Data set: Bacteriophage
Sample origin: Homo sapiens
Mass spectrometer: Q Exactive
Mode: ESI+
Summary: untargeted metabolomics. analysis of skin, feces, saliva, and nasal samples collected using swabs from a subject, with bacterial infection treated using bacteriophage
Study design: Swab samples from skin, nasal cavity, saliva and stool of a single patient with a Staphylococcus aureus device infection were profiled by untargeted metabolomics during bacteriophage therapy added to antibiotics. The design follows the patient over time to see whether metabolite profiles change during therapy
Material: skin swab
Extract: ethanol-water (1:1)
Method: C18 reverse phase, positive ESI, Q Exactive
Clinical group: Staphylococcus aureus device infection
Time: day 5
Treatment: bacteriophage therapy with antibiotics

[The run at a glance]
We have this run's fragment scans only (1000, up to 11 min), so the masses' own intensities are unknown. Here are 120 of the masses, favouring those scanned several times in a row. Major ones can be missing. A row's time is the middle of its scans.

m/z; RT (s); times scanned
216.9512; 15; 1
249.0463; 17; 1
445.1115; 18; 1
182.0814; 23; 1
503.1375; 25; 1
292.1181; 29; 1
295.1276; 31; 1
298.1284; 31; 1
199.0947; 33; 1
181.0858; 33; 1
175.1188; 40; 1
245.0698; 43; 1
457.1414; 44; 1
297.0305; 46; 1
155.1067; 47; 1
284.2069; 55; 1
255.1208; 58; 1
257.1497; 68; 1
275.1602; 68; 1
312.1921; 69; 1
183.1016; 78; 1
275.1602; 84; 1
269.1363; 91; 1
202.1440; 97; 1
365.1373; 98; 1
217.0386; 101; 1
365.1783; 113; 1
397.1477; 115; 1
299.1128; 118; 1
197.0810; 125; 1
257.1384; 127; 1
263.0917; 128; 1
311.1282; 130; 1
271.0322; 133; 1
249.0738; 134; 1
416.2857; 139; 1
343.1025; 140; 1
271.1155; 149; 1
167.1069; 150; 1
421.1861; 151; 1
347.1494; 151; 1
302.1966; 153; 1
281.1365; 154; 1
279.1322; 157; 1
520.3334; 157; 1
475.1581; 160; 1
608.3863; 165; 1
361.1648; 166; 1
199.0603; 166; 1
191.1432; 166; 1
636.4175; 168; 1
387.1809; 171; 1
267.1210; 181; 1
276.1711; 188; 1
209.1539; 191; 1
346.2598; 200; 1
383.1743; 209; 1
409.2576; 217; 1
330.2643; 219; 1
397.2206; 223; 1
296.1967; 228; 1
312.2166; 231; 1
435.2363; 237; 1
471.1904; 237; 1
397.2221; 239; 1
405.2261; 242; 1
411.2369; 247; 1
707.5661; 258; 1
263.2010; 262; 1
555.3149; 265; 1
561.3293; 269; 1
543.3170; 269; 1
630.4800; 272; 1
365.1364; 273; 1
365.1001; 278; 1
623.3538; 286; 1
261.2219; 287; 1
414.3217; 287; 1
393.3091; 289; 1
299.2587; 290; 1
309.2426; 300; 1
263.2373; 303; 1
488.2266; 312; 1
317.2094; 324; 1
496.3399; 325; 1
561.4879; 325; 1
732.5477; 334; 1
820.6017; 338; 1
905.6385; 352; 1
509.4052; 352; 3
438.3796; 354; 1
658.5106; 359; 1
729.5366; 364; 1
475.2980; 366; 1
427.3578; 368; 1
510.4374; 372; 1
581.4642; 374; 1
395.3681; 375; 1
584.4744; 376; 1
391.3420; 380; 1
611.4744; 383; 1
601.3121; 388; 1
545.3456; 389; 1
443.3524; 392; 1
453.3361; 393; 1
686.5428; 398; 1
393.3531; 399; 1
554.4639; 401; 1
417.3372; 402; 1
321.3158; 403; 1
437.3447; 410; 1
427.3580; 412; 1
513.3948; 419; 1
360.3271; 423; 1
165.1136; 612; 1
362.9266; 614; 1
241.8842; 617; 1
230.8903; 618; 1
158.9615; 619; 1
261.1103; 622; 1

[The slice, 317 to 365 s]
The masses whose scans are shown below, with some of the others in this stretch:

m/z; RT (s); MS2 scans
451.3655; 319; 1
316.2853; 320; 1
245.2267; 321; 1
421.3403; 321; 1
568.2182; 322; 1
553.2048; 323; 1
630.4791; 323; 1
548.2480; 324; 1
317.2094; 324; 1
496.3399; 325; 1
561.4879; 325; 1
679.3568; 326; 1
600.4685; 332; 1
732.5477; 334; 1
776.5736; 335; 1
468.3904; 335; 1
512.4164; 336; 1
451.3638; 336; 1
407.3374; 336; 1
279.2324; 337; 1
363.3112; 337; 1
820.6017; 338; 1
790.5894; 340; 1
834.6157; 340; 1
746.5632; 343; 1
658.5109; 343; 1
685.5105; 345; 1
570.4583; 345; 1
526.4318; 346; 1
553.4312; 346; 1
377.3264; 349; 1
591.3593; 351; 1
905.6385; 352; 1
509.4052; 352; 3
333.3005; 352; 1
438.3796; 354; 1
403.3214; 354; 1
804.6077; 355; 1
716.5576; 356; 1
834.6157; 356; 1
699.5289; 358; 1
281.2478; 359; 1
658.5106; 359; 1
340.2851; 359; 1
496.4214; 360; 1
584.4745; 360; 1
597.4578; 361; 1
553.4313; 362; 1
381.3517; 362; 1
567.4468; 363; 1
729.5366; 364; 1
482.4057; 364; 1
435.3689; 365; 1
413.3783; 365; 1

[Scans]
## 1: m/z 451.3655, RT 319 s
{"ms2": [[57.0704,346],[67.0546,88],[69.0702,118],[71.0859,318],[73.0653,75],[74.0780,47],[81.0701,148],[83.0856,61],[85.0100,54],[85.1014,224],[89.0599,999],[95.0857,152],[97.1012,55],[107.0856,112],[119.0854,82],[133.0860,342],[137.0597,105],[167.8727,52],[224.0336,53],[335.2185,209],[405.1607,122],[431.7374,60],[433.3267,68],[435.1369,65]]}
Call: Tentatively Hexaethylene glycol monododecyl ether, CCCCCCCCCCCCOCCOCCOCCOCCOCCOCCO or a related isomer (C24H50O7, [M+H]+).
Assigned peaks: 57.0704 C4H9+; 67.0546 C5H7+; 69.0702 C5H9+; 71.0859 C5H11+; 73.0653 C4H9O+; 81.0701 C6H9+; 83.0856 C6H11+; 85.1014 C6H13+; 95.0857 C7H11+; 97.1012 C7H13+; 107.0856 C8H11+; 119.0854 C9H11+; 137.0597 C8H9O2+

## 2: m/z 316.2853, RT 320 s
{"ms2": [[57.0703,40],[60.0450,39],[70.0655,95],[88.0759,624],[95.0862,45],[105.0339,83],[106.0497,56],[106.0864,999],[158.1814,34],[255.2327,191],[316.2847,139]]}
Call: [M+H]+ of C18H37NO3; probably N,N-bis(2-hydroxyethyl)tetradecanamide, CCCCCCCCCCCCCC(=O)N(CCO)CCO or a near isomer. Likely class: Fatty Acyls.
Assigned peaks: 57.0703 C4H9+; 70.0655 C4H8N+; 88.0759 C4H10NO+; 95.0862 C7H11+; 106.0497 C3H8NO3+; 106.0864 C4H12NO2+; 255.2327 C16H31O2+ (loss of C2H7NO); 316.2847 precursor

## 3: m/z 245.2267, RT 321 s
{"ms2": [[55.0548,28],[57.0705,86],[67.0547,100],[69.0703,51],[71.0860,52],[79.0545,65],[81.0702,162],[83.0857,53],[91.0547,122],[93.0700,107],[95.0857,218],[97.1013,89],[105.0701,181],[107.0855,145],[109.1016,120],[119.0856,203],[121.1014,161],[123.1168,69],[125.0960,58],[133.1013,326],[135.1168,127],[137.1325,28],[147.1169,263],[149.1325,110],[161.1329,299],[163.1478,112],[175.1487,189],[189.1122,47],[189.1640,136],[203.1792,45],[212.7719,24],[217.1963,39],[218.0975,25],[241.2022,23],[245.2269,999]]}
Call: Composition C18H29+; not identified further.
Assigned peaks: 55.0548 C4H7+; 57.0705 C4H9+; 67.0547 C5H7+; 69.0703 C5H9+; 71.0860 C5H11+; 79.0545 C6H7+; 81.0702 C6H9+; 83.0857 C6H11+; 91.0547 C7H7+; 93.0700 C7H9+; 95.0857 C7H11+; 97.1013 C7H13+; 105.0701 C8H9+; 107.0855 C8H11+; 109.1016 C8H13+; 119.0856 C9H11+; 121.1014 C9H13+; 123.1168 C9H15+; 133.1013 C10H13+; 135.1168 C10H15+; 137.1325 C10H17+; 147.1169 C11H15+ (loss of C7H14); 149.1325 C11H17+ (loss of C7H12); 161.1329 C12H17+ (loss of C6H12); 163.1478 C12H19+ (loss of C6H10); 175.1487 C13H19+ (loss of C5H10); 189.1640 C14H21+ (loss of C4H8); 203.1792 C15H23+ (loss of C3H6); 217.1963 C16H25+ (loss of C2H4); 245.2269 precursor

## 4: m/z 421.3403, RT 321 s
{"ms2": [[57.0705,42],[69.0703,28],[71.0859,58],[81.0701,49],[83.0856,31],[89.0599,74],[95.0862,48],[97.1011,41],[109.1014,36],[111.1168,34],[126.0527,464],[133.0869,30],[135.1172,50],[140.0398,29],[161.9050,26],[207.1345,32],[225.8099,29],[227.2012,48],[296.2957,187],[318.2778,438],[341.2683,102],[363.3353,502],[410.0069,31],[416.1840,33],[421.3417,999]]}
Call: [M+Na]+ of C23H46N2O3; probably pendecamaine, CCCCCCCCCCCCCCCC(=O)NCCC[N+](C)(C)CC(=O)[O-] or a near isomer.
Assigned peaks: 57.0705 C4H9+; 69.0703 C5H9+; 71.0859 C5H11+; 81.0701 C6H9+; 83.0856 C6H11+; 95.0862 C7H11+; 97.1011 C7H13+; 109.1014 C8H13+; 111.1168 C8H15+; 126.0527 C4H9NNaO2+; 135.1172 C10H15+; 227.2012 C14H27O2+; 296.2957 C19H38NO+; 318.2778 C19H37NNaO+; 363.3353 C21H44N2NaO+ (loss of C2H2O2); 421.3417 precursor

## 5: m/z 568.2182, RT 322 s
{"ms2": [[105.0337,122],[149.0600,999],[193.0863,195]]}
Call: Likely formula C30H30O10 ([M+NH4]+, ion C30H34NO10+).
Chance of each structure for C30H30O10 [M+NH4]+: O=C(OCCOCCOC(=O)c1ccccc1C(=O)OCCOCCOC(=O)c1ccccc1)c1ccccc1 (in silico) 0.19; something else 0.81
Assigned peaks: 105.0337 C7H5O+; 149.0600 C9H9O2+; 193.0863 C11H13O3+

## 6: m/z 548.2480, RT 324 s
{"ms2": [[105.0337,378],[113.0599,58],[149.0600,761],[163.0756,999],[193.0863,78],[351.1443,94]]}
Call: Likely formula C28H34O10 ([M+NH4]+, ion C28H38NO10+). Likely class: Benzene and substituted derivatives.
Assigned peaks: 105.0337 C7H5O+; 113.0599 C6H9O2+; 149.0600 C9H9O2+; 163.0756 C10H11O2+; 193.0863 C11H13O3+; 351.1443 C18H23O7+

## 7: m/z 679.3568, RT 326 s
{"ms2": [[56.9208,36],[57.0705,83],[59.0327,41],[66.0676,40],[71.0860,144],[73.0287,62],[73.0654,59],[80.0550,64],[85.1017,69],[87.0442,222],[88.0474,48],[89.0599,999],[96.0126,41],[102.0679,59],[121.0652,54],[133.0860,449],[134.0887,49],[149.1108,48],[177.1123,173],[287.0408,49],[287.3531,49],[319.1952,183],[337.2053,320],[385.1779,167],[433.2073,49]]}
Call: Low-mass fragments fit 133.0860 C6H13O3+, 121.0652 C8H9O+, 89.0599 C4H9O2+, 87.0442 C4H7O2+, 85.1017 C6H13+, 73.0654 C4H9O+, 73.0287 C3H5O2+, 71.0860 C5H11+, 57.0705 C4H9+. Commonly read as 133.0860 (polyethylene glycol unit), 89.0599 (polyethylene glycol unit), though other structures fit.

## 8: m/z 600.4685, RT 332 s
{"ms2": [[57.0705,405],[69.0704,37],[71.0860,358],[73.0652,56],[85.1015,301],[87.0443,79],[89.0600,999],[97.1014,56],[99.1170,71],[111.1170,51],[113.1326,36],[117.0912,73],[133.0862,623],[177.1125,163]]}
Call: Level 2: Polidocanol | C30H62O10 | [M+NH4]+ | CCCCCCCCCCCCOCCOCCOCCOCCOCCOCCOCCOCCOCCO The spectrum does not place double bonds or branches. Class: Organic oxygen compounds / Organooxygen compounds.
Assigned peaks: 57.0705 C4H9+; 69.0704 C5H9+; 71.0860 C5H11+; 73.0652 C4H9O+; 85.1015 C6H13+; 87.0443 C4H7O2+; 89.0600 C4H9O2+; 97.1014 C7H13+; 99.1170 C7H15+; 111.1170 C8H15+; 113.1326 C8H17+; 117.0912 C6H13O2+; 133.0862 C6H13O3+; 177.1125 C8H17O4+

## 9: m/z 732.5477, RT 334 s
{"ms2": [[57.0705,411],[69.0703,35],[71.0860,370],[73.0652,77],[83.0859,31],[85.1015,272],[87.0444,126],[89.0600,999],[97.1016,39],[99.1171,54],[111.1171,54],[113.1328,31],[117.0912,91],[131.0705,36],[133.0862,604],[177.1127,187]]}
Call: Likely formula C36H74O13 ([M+NH4]+, ion C36H78NO13+). Likely class: Organooxygen compounds.
Chance of each structure for C36H74O13 [M+NH4]+: CCCCCCCCCCCCOCCOCCOCCOCCOCCOCCOCCOCCOCCOCCOCCOCCO 0.46; something else 0.54
Assigned peaks: 57.0705 C4H9+; 71.0860 C5H11+; 73.0652 C4H9O+; 85.1015 C6H13+; 87.0444 C4H7O2+; 89.0600 C4H9O2+; 99.1171 C7H15+; 111.1171 C8H15+; 117.0912 C6H13O2+; 133.0862 C6H13O3+; 177.1127 C8H17O4+

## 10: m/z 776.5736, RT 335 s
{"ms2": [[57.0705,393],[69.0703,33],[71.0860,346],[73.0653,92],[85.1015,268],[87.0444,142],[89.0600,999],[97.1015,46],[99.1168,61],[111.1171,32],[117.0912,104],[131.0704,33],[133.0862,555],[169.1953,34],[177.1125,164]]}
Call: Likely formula C38H78O14 ([M+NH4]+, ion C38H82NO14+).
Chance of each structure for C38H78O14 [M+NH4]+: CCCCCCCCCCCCOCCOCCOCCOCCOCCOCCOCCOCCOCCOCCOCCOCCOCCO 0.47; something else 0.53
Assigned peaks: 57.0705 C4H9+; 71.0860 C5H11+; 73.0653 C4H9O+; 85.1015 C6H13+; 87.0444 C4H7O2+; 89.0600 C4H9O2+; 97.1015 C7H13+; 99.1168 C7H15+; 117.0912 C6H13O2+; 133.0862 C6H13O3+; 177.1125 C8H17O4+

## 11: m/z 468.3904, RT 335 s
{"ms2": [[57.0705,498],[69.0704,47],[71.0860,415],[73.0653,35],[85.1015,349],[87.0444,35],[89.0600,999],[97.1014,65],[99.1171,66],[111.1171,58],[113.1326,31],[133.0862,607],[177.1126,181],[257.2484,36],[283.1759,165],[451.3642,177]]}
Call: Tentatively Hexaethylene glycol monododecyl ether, CCCCCCCCCCCCOCCOCCOCCOCCOCCOCCO or a related isomer (C24H50O7, [M+NH4]+). Likely class: Organooxygen compounds.
Assigned peaks: 57.0705 C4H9+; 69.0704 C5H9+; 71.0860 C5H11+; 85.1015 C6H13+; 97.1014 C7H13+; 99.1171 C7H15+; 111.1171 C8H15+; 283.1759 C12H27O7+; 451.3642 C24H51O7+ (loss of NH3)

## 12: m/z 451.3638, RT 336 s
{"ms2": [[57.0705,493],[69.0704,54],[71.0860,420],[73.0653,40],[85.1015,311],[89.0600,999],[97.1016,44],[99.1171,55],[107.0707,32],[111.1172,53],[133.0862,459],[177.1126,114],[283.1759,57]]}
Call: Comes out with scan 11, and the two masses fit one molecule, C24H50O7, as [M+NH4]+ there and [M+H]+ here. The ion is then C24H51O7+.
Assigned peaks: 57.0705 C4H9+; 69.0704 C5H9+; 71.0860 C5H11+; 73.0653 C4H9O+; 85.1015 C6H13+; 97.1016 C7H13+; 99.1171 C7H15+; 111.1172 C8H15+; 283.1759 C12H27O7+

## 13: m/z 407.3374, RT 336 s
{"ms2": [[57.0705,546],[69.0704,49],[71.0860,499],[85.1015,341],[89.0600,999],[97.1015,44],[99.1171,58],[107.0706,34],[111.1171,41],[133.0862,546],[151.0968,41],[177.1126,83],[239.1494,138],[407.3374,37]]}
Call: [M+H]+ of Laureth-5 (C22H46O6); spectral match. CCCCCCCCCCCCOCCOCCOCCOCCOCCO Chain, branch and double-bond positions are not determined.
Assigned peaks: 57.0705 C4H9+; 69.0704 C5H9+; 71.0860 C5H11+; 85.1015 C6H13+; 97.1015 C7H13+; 99.1171 C7H15+; 111.1171 C8H15+; 151.0968 C6H15O4+; 239.1494 C10H23O6+; 407.3374 precursor

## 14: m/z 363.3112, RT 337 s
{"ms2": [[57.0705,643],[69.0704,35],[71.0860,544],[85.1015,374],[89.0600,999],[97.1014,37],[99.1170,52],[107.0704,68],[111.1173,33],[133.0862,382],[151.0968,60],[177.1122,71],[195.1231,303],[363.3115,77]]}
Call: [M+H]+ of 3,6,9,12-Tetraoxatetracosan-1-ol (C20H42O5); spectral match. CCCCCCCCCCCCOCCOCCOCCOCCO Chain, branch and double-bond positions are not determined.
Assigned peaks: 57.0705 C4H9+; 69.0704 C5H9+; 71.0860 C5H11+; 85.1015 C6H13+; 97.1014 C7H13+; 99.1170 C7H15+; 107.0704 C4H11O3+; 111.1173 C8H15+; 151.0968 C6H15O4+; 195.1231 C8H19O5+; 363.3115 precursor

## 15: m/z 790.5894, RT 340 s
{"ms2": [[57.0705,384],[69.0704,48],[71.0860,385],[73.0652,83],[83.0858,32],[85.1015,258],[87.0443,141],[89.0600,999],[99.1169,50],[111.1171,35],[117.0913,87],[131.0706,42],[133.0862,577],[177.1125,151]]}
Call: Likely formula C39H80O14 ([M+NH4]+, ion C39H84NO14+). Likely class: Organooxygen compounds.
Chance of each structure for C39H80O14 [M+NH4]+: CCCCCCCCCCCCCOCCOCCOCCOCCOCCOCCOCCOCCOCCOCCOCCOCCOCCO 0.26; CC(C)CCCCCCCCCCOCCOCCOCCOCCOCCOCCOCCOCCOCCOCCOCCOCCOCCO 0.05; something else 0.69
Assigned peaks: 57.0705 C4H9+; 69.0704 C5H9+; 71.0860 C5H11+; 73.0652 C4H9O+; 85.1015 C6H13+; 87.0443 C4H7O2+; 89.0600 C4H9O2+; 99.1169 C7H15+; 117.0913 C6H13O2+; 131.0706 C6H11O3+; 133.0862 C6H13O3+; 177.1125 C8H17O4+

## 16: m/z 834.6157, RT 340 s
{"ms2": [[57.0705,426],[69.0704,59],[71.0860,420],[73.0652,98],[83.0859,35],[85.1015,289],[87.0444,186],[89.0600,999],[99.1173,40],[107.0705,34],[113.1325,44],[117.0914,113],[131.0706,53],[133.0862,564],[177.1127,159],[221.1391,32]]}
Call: Likely formula C41H84O15 ([M+NH4]+, ion C41H88NO15+). Likely class: Organooxygen compounds.
Chance of each structure for C41H84O15 [M+NH4]+: CCCCCCCCCCCCCOCCOCCOCCOCCOCCOCCOCCOCCOCCOCCOCCOCCOCCOCCO 0.28; CC(C)CCCCCCCCCCOCCOCCOCCOCCOCCOCCOCCOCCOCCOCCOCCOCCOCCOCCO 0.06; something else 0.66
Assigned peaks: 57.0705 C4H9+; 69.0704 C5H9+; 71.0860 C5H11+; 73.0652 C4H9O+; 85.1015 C6H13+; 87.0444 C4H7O2+; 89.0600 C4H9O2+; 99.1173 C7H15+; 113.1325 C8H17+; 117.0914 C6H13O2+; 131.0706 C6H11O3+; 133.0862 C6H13O3+; 177.1127 C8H17O4+

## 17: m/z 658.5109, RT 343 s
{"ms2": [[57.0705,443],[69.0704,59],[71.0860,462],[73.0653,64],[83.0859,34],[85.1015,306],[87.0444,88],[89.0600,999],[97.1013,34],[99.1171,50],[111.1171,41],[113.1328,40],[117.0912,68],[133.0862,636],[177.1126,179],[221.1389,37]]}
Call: Tentatively C13-Alcohol-10-ethoxylate, CCCCCCCCCCCCCOCCOCCOCCOCCOCCOCCOCCOCCOCCOCCO or a related isomer (C33H68O11, [M+NH4]+). Likely class: Organooxygen compounds.
Chance of each structure for C33H68O11 [M+NH4]+: C13-Alcohol-10-ethoxylate, CCCCCCCCCCCCCOCCOCCOCCOCCOCCOCCOCCOCCOCCOCCO 0.38; CC(C)CCCCCCCCCCOCCOCCOCCOCCOCCOCCOCCOCCOCCOCCO 0.04; something else 0.58
Assigned peaks: 57.0705 C4H9+; 69.0704 C5H9+; 71.0860 C5H11+; 73.0653 C4H9O+; 85.1015 C6H13+; 87.0444 C4H7O2+; 89.0600 C4H9O2+; 99.1171 C7H15+; 111.1171 C8H15+; 113.1328 C8H17+; 117.0912 C6H13O2+; 133.0862 C6H13O3+; 177.1126 C8H17O4+

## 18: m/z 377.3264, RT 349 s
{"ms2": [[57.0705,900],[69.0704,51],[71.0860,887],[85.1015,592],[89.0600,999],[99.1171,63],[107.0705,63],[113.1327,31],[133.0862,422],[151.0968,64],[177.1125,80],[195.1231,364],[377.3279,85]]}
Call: Tentatively 2-[2-[2-(2-tridecoxyethoxy)ethoxy]ethoxy]ethanol, CCCCCCCCCCCCCOCCOCCOCCOCCO or a related isomer (C21H44O5, [M+H]+). Likely class: Organooxygen compounds.
Assigned peaks: 57.0705 C4H9+; 69.0704 C5H9+; 71.0860 C5H11+; 85.1015 C6H13+; 99.1171 C7H15+; 107.0705 C4H11O3+; 151.0968 C6H15O4+; 195.1231 C8H19O5+; 377.3279 precursor

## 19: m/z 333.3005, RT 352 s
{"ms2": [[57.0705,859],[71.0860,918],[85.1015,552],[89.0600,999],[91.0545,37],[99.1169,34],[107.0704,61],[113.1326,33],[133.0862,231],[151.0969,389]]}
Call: Tentatively 2-[2-(2-tridecoxyethoxy)ethoxy]ethanol, CCCCCCCCCCCCCOCCOCCOCCO or a related isomer (C19H40O4, [M+H]+). Likely class: Organooxygen compounds.
Assigned peaks: 57.0705 C4H9+; 71.0860 C5H11+; 85.1015 C6H13+; 107.0704 C4H11O3+; 151.0969 C6H15O4+

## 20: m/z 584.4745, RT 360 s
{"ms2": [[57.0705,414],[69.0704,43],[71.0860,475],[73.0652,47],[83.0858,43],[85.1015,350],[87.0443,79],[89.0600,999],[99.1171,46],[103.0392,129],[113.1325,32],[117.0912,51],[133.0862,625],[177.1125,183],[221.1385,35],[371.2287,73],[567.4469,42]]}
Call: Tentatively CCCCCCCCCCCCCCOCCOCCOCCOCCOCCOCCOCCOCCO or a related isomer (C30H62O9, [M+NH4]+). Likely class: Organooxygen compounds.
Assigned peaks: 57.0705 C4H9+; 69.0704 C5H9+; 71.0860 C5H11+; 73.0652 C4H9O+; 83.0858 C6H11+; 85.1015 C6H13+; 87.0443 C4H7O2+; 89.0600 C4H9O2+; 99.1171 C7H15+; 103.0392 C4H7O3+; 117.0912 C6H13O2+; 133.0862 C6H13O3+; 177.1125 C8H17O4+; 371.2287 C16H35O9+; 567.4469 C30H63O9+ (loss of NH3)

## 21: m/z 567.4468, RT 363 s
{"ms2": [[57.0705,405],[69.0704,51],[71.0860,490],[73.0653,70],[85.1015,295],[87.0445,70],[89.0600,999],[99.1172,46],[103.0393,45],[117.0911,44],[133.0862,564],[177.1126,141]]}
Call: Elutes with scan 20, and together they fit one molecule, C30H62O9, as [M+NH4]+ there and [M+H]+ here. Tentatively CCCCCCCCCCCCCCOCCOCCOCCOCCOCCOCCOCCOCCO or a related isomer (C30H62O9, [M+H]+). Likely class: Organooxygen compounds.
Assigned peaks: 57.0705 C4H9+; 69.0704 C5H9+; 71.0860 C5H11+; 73.0653 C4H9O+; 85.1015 C6H13+; 87.0445 C4H7O2+; 89.0600 C4H9O2+; 99.1172 C7H15+; 103.0393 C4H7O3+; 117.0911 C6H13O2+; 133.0862 C6H13O3+; 177.1126 C8H17O4+

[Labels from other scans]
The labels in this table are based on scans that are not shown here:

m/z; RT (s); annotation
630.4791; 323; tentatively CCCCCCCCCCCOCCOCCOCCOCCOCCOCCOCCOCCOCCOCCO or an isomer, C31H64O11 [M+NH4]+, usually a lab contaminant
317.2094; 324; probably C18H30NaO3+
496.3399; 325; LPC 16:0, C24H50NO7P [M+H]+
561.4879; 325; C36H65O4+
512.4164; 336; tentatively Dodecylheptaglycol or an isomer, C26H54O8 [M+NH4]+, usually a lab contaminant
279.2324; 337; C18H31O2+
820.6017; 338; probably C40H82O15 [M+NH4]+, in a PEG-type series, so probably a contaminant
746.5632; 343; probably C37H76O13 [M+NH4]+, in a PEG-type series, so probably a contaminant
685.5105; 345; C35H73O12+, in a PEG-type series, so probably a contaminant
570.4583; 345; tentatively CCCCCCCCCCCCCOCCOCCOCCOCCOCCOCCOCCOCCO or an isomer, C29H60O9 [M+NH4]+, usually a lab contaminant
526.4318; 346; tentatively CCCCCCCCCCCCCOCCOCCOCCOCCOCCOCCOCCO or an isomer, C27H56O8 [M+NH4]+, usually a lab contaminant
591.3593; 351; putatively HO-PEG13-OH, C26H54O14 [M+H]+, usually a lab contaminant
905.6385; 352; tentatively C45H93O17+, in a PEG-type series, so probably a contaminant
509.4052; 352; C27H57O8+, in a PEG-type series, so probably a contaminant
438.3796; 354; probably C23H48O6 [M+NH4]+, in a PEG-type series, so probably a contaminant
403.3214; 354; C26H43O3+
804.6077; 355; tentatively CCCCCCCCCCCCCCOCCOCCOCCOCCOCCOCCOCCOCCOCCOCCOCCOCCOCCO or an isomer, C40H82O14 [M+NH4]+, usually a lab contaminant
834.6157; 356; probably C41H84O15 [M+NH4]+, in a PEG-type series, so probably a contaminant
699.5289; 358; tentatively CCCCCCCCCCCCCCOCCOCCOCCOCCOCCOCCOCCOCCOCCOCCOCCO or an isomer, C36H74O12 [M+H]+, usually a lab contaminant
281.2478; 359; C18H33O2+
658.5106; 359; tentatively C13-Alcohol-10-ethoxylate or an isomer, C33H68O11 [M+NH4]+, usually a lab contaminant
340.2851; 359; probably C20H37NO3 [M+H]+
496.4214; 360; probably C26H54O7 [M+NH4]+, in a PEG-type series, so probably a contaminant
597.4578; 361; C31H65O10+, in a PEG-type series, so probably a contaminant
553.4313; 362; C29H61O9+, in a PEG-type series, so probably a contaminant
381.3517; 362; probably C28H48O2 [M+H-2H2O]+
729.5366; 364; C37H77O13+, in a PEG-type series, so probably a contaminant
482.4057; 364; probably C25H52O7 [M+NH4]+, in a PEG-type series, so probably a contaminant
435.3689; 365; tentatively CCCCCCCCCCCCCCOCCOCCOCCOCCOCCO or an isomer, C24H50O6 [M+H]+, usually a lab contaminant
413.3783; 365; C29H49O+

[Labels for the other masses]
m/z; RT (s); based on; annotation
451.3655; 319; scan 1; tentatively Hexaethylene glycol monododecyl ether or an isomer, C24H50O7 [M+H]+, usually a lab contaminant
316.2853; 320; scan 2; likely N,N-bis(2-hydroxyethyl)tetradecanamide or an isomer, C18H37NO3 [M+H]+, usually a lab contaminant
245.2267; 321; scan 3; C18H29+
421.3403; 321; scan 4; likely pendecamaine or an isomer, C23H46N2O3 [M+Na]+, usually a lab contaminant
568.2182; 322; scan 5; probably C30H30O10 [M+NH4]+
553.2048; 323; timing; probably [M+Na]+ of the molecule that gives 548.2480 (C28H34O10)
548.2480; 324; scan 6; probably C28H34O10 [M+NH4]+
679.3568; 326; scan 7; unassigned
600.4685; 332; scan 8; putatively Polidocanol or an isomer, C30H62O10 [M+NH4]+, usually a lab contaminant
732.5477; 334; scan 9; probably C36H74O13 [M+NH4]+, in a PEG-type series, so probably a contaminant
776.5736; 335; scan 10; probably C38H78O14 [M+NH4]+, in a PEG-type series, so probably a contaminant
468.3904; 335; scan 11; tentatively Hexaethylene glycol monododecyl ether or an isomer, C24H50O7 [M+NH4]+, usually a lab contaminant
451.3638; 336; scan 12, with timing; probably [M+H]+ of the molecule that gives 468.3904 (tentatively Hexaethylene glycol monododecyl ether or an isomer), usually a lab contaminant
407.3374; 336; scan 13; putatively Laureth-5 or an isomer, C22H46O6 [M+H]+, usually a lab contaminant
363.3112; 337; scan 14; putatively 3,6,9,12-Tetraoxatetracosan-1-ol or an isomer, C20H42O5 [M+H]+, usually a lab contaminant
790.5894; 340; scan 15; probably C39H80O14 [M+NH4]+, in a PEG-type series, so probably a contaminant
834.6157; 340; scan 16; probably C41H84O15 [M+NH4]+, in a PEG-type series, so probably a contaminant
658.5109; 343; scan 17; tentatively C13-Alcohol-10-ethoxylate or an isomer, C33H68O11 [M+NH4]+, usually a lab contaminant
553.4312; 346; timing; probably [M+H]+ of the molecule that gives 570.4583 (tentatively CCCCCCCCCCCCCOCCOCCOCCOCCOCCOCCOCCOCCO or an isomer), usually a lab contaminant
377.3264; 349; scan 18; tentatively 2-[2-[2-(2-tridecoxyethoxy)ethoxy]ethoxy]ethanol or an isomer, C21H44O5 [M+H]+, usually a lab contaminant
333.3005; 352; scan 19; tentatively 2-[2-(2-tridecoxyethoxy)ethoxy]ethanol or an isomer, C19H40O4 [M+H]+, usually a lab contaminant
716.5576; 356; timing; probably [M+NH4]+ of the molecule that gives 699.5289 (C36H74O12), usually a lab contaminant
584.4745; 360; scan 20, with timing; probably [M+NH4]+ of the molecule that gives 567.4468 (tentatively CCCCCCCCCCCCCCOCCOCCOCCOCCOCCOCCOCCOCCO or an isomer), usually a lab contaminant
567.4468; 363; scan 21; tentatively CCCCCCCCCCCCCCOCCOCCOCCOCCOCCOCCOCCOCCO or an isomer, C30H62O9 [M+H]+, usually a lab contaminant

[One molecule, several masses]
- At 324 s, 2 masses probably come from one molecule, C28H34O10: 548.2480 [M+NH4]+ and 553.2048 [M+Na]+.
- At 335 s, 2 masses probably come from one molecule, tentatively Hexaethylene glycol monododecyl ether or an isomer (C24H50O7), usually a lab contaminant: 468.3904 [M+NH4]+ and 451.3638 [M+H]+.
- At 345 s, 2 masses probably come from one molecule, tentatively CCCCCCCCCCCCCOCCOCCOCCOCCOCCOCCOCCOCCO or an isomer (C29H60O9), usually a lab contaminant: 570.4583 [M+NH4]+ and 553.4312 [M+H]+.
- At 358 s, 2 masses probably come from one molecule, tentatively CCCCCCCCCCCCCCOCCOCCOCCOCCOCCOCCOCCOCCOCCOCCOCCO or an isomer (C36H74O12), usually a lab contaminant: 699.5289 [M+H]+ and 716.5576 [M+NH4]+.
- At 363 s, 2 masses probably come from one molecule, tentatively CCCCCCCCCCCCCCOCCOCCOCCOCCOCCOCCOCCOCCO or an isomer (C30H62O9), usually a lab contaminant: 567.4468 [M+H]+ and 584.4745 [M+NH4]+.